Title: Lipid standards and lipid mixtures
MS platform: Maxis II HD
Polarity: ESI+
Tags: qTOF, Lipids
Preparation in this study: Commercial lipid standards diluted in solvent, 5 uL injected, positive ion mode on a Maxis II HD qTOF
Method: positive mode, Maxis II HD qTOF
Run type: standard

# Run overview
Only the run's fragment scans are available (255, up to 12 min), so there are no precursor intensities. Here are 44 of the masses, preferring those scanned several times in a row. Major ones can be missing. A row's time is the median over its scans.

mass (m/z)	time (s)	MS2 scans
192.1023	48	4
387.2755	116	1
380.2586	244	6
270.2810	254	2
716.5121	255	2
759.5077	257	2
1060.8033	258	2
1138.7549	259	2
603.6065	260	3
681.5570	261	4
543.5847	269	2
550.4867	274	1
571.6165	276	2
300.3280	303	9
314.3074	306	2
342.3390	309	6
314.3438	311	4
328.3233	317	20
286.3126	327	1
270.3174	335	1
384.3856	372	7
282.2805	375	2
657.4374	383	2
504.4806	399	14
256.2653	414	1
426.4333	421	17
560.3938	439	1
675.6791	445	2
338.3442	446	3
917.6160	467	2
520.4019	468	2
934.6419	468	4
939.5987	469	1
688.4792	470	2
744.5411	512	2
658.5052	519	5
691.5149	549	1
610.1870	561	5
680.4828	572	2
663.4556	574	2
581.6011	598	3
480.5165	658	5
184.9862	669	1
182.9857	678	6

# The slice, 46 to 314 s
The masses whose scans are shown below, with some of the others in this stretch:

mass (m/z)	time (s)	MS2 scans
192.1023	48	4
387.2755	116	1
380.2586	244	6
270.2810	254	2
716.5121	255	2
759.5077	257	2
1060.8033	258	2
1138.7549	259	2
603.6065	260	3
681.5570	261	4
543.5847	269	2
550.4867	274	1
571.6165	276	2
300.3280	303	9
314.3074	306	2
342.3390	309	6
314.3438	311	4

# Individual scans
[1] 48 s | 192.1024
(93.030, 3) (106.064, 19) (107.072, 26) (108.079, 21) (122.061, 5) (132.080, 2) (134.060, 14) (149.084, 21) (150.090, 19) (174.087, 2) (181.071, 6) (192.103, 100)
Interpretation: Composition C11H14NO2+; not identified further. Likely class: Pyridines and derivatives.
Assigned peaks:
- 106.064: C7H8N+ (C4H6O2 lost)
- 122.061: C7H8NO+ (C4H6O lost)
- 132.080: C9H10N+ (C2H4O2 lost)
- 134.060: C8H8NO+ (C3H6O lost)
- 192.103: precursor

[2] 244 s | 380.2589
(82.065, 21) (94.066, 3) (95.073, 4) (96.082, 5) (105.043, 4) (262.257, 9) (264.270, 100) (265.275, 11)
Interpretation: [M+H]+ of SPBP 18:1;O2, C18H38NO5P; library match, given at the level the spectrum supports. (sphingoid base phosphate).
Assigned peaks:
- 82.065: C5H8N+
- 96.082: C6H10N+

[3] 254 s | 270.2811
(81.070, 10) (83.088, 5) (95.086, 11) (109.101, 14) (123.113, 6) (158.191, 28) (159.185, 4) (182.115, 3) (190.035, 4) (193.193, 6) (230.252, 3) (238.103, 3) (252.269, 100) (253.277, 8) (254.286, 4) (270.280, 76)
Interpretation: C17H36NO+; most likely C17H35NO as [M+H]+. No structure assigned.
Assigned peaks:
- 81.070: C6H9+
- 95.086: C7H11+
- 109.101: C8H13+
- 158.191: C10H24N+
- 252.269: C17H34N+ (H2O lost)
- 270.280: precursor

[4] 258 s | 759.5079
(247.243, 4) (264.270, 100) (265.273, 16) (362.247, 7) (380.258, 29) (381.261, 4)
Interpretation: Composition C36H77N2O10P2+; not identified further. Likely class: Organic phosphoric acids and derivatives.
Assigned peaks:
- 264.270: C18H34N+

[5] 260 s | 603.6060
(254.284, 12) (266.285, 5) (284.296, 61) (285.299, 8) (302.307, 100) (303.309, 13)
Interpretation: Ion formula probably C36H79N2O4+.
Assigned peaks:
- 254.284: C17H36N+
- 266.285: C18H36N+
- 284.296: C18H38NO+
- 302.307: C18H40NO2+

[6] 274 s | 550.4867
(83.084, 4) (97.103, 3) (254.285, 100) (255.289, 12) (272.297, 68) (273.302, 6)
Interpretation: Candidate ion formulas, none certain: C34H64NO4+, score 0.55. Assuming C34H64NO4+: assigned ions: 272.297 C17H38NO+, 254.285 C17H36N+.

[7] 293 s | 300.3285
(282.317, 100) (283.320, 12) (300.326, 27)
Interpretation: C19H42NO+; most likely C19H41NO as [M+H]+. No structure assigned.
Assigned peaks:
- 282.317: C19H40N+ (H2O lost)
- 300.326: precursor
Chance of each structure for C19H41NO [M+H]+:
- 1-aminononadecan-2-ol, CCCCCCCCCCCCCCCCCC(O)CN: 12%
- none of these: 88%

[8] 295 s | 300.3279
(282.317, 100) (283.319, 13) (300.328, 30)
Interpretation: Composition C19H42NO+; not identified further.
Assigned peaks:
- 282.317: C19H40N+ (H2O lost)
- 300.328: precursor

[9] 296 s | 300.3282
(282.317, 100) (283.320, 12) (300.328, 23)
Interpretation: C19H42NO+; most likely C19H41NO as [M+H]+. No structure assigned.
Assigned peaks:
- 282.317: C19H40N+ (H2O lost)
- 300.328: precursor
Chance of each structure for C19H41NO [M+H]+:
- 1-aminononadecan-2-ol, CCCCCCCCCCCCCCCCCC(O)CN: 12%
- none of these: 88%

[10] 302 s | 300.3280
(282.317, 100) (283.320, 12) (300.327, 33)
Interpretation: Composition C19H42NO+; not identified further.
Assigned peaks:
- 282.317: C19H40N+ (H2O lost)
- 300.327: precursor
Chance of each structure for C19H41NO [M+H]+:
- 18-(methylamino)octadecan-7-ol, CCCCCCC(O)CCCCCCCCCCCNC: 13%
- none of these: 87%

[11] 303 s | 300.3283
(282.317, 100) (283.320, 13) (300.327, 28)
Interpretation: C19H42NO+; most likely C19H41NO as [M+H]+. No structure assigned.
Assigned peaks:
- 282.317: C19H40N+ (H2O lost)
- 300.327: precursor
Chance of each structure for C19H41NO [M+H]+:
- 1-aminononadecan-2-ol, CCCCCCCCCCCCCCCCCC(O)CN: 12%
- none of these: 88%

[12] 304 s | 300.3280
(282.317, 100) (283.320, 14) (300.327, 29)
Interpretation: Composition C19H42NO+; not identified further.
Assigned peaks:
- 282.317: C19H40N+ (H2O lost)
- 300.327: precursor

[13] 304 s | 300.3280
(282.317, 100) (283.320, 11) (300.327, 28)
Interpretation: Composition C19H42NO+; not identified further.
Assigned peaks:
- 282.317: C19H40N+ (H2O lost)
- 300.327: precursor

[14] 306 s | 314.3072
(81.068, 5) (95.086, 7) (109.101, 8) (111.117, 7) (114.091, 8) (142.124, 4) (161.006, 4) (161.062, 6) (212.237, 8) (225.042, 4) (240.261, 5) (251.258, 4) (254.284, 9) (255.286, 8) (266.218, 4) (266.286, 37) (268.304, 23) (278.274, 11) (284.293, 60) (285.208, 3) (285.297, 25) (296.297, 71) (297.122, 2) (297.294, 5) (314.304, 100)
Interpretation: [M+H]+ of C19H39NO2. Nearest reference: SPB 19:1;O2; the fit is partial. (sphingoid base).
Assigned peaks:
- 254.284: C17H36N+ (C2H4O2 lost)
- 266.286: C18H36N+ (CH4O2 lost)
- 284.293: C18H38NO+ (CH2O lost)
- 296.297: C19H38NO+ (H2O lost)
- 314.304: precursor

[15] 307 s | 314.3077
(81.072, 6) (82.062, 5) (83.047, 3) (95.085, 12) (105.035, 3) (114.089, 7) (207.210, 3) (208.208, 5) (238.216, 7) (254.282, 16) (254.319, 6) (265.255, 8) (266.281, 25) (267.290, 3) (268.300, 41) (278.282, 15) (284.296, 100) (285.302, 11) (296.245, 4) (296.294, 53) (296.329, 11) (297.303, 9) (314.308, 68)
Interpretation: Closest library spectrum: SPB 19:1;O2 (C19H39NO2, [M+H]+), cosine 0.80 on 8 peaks; too weak to name it. Candidate ion formulas, none certain: C19H40NO2+, score 0.93. If right, neutral C19H39NO2, [M+H]+. Assuming C19H40NO2+: fragment formulas: 296.294 C19H38NO+, 284.296 C18H38NO+, 268.300 C18H38N+, 265.255 C18H33O+, 95.085 C7H11+. Precursor loses H2O to 296.294, CH2O to 284.296, CH2O2 to 268.300.

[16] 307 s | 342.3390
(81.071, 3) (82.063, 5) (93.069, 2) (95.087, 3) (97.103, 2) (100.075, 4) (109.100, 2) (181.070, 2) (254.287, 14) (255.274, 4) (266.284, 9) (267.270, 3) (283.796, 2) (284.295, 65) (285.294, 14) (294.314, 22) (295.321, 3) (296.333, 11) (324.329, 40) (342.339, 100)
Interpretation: C21H44NO2+; most likely C21H43NO2 as [M+H]+. No structure assigned.
Assigned peaks:
- 81.071: C6H9+
- 95.087: C7H11+
- 100.075: C5H10NO+
- 254.287: C17H36N+ (C4H8O2 lost)
- 266.284: C18H36N+ (C3H8O2 lost)
- 267.270: C18H35O+ (C3H9NO lost)
- 284.295: C18H38NO+ (C3H6O lost)
- 294.314: C20H40N+ (CH4O2 lost)
- 296.333: C20H42N+ (CH2O2 lost)
- 324.329: C21H42NO+ (H2O lost)
- 342.339: precursor

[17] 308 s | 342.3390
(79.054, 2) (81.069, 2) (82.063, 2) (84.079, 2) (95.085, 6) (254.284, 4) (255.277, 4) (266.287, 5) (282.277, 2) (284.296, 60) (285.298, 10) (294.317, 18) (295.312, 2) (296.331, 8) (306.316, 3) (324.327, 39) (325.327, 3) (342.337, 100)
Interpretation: C21H44NO2+; most likely C21H43NO2 as [M+H]+. No structure assigned.
Assigned peaks:
- 95.085: C7H11+
- 254.284: C17H36N+ (C4H8O2 lost)
- 284.296: C18H38NO+ (C3H6O lost)
- 294.317: C20H40N+ (CH4O2 lost)
- 296.331: C20H42N+ (CH2O2 lost)
- 306.316: C21H40N+ (2 H2O lost)
- 324.327: C21H42NO+ (H2O lost)
- 342.337: precursor

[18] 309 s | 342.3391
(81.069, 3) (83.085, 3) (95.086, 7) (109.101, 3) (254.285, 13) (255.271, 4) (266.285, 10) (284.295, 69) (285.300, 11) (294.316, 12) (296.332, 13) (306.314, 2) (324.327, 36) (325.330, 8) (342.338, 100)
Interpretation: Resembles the [M+H]+ spectrum of SPB 19:1;O2 (m/z 314.3054); the precursor differs by +C2H4. Ion C21H44NO2+, neutral C21H43NO2. The scaffold is a hypothesis.
Assigned peaks:
- 254.285: C17H36N+ (C4H8O2 lost)
- 266.285: C18H36N+ (C3H8O2 lost)
- 284.295: C18H38NO+ (C3H6O lost)
- 294.316: C20H40N+ (CH4O2 lost)
- 296.332: C20H42N+ (CH2O2 lost)
- 306.314: C21H40N+ (2 H2O lost)
- 324.327: C21H42NO+ (H2O lost)
- 342.338: precursor

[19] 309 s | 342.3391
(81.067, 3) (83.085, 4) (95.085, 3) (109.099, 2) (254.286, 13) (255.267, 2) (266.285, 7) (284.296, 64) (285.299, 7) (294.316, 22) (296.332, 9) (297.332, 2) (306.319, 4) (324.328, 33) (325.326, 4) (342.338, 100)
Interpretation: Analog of SPB 19:1;O2; mass difference +28.0313, +C2H4. Ion C21H44NO2+, neutral C21H43NO2. The formula is firmer than the structure.
Assigned peaks:
- 254.286: C17H36N+ (C4H8O2 lost)
- 266.285: C18H36N+ (C3H8O2 lost)
- 284.296: C18H38NO+ (C3H6O lost)
- 294.316: C20H40N+ (CH4O2 lost)
- 296.332: C20H42N+ (CH2O2 lost)
- 306.319: C21H40N+ (2 H2O lost)
- 324.328: C21H42NO+ (H2O lost)
- 342.338: precursor

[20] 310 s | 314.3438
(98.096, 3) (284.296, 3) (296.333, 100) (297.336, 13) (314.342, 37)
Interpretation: C20H44NO+; most likely C20H43NO as [M+H]+. No structure assigned.
Assigned peaks:
- 296.333: C20H42N+ (H2O lost)
- 314.342: precursor

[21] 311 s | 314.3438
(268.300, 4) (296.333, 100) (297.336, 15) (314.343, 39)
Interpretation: C20H44NO+; most likely C20H43NO as [M+H]+. No structure assigned.
Assigned peaks:
- 296.333: C20H42N+ (H2O lost)
- 314.343: precursor
Chance of each structure for C20H43NO [M+H]+:
- 3-amino-2-methylnonadecan-4-ol, CCCCCCCCCCCCCCCC(O)C(N)C(C)C: 7%
- 18-(dimethylamino)octadecan-7-ol, CCCCCCC(O)CCCCCCCCCCCN(C)C: 3%
- none of these: 90%

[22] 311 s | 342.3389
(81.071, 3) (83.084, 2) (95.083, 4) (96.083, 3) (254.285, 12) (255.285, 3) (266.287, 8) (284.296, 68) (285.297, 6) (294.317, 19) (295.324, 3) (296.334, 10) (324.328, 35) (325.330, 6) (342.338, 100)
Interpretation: Level 3: related to SPB 19:1;O2, with +C2H4 (+28.0313 Da). So [M+H]+ of C21H43NO2. Probably C2H4 more (chain two carbons longer, or two methyls); the site is not known. Treat the relationship as a lead only.
Assigned peaks:
- 254.285: C17H36N+ (C4H8O2 lost)
- 266.287: C18H36N+ (C3H8O2 lost)
- 284.296: C18H38NO+ (C3H6O lost)
- 294.317: C20H40N+ (CH4O2 lost)
- 296.334: C20H42N+ (CH2O2 lost)
- 324.328: C21H42NO+ (H2O lost)
- 342.338: precursor

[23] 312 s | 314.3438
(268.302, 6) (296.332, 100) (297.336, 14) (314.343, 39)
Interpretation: C20H44NO+; most likely C20H43NO as [M+H]+. No structure assigned.
Assigned peaks:
- 268.302: C18H38N+ (C2H6O lost)
- 296.332: C20H42N+ (H2O lost)
- 314.343: precursor

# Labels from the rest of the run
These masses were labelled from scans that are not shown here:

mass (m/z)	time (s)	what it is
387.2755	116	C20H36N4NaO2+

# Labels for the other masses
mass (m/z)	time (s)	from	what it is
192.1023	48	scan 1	C11H14NO2+
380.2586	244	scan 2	putatively SPBP 18:1;O2, C18H38NO5P [M+H]+
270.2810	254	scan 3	probably C17H35NO [M+H]+
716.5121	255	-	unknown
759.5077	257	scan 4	C36H77N2O10P2+
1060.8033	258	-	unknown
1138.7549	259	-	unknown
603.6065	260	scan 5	tentatively C36H79N2O4+
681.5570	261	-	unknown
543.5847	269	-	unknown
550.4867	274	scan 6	unknown
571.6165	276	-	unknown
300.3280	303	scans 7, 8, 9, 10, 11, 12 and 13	probably C19H41NO [M+H]+
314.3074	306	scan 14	tentatively SPB 19:1;O2 or an isomer, C19H39NO2 [M+H]+
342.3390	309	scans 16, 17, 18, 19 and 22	probably C21H43NO2 [M+H]+
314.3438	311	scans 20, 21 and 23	probably C20H43NO [M+H]+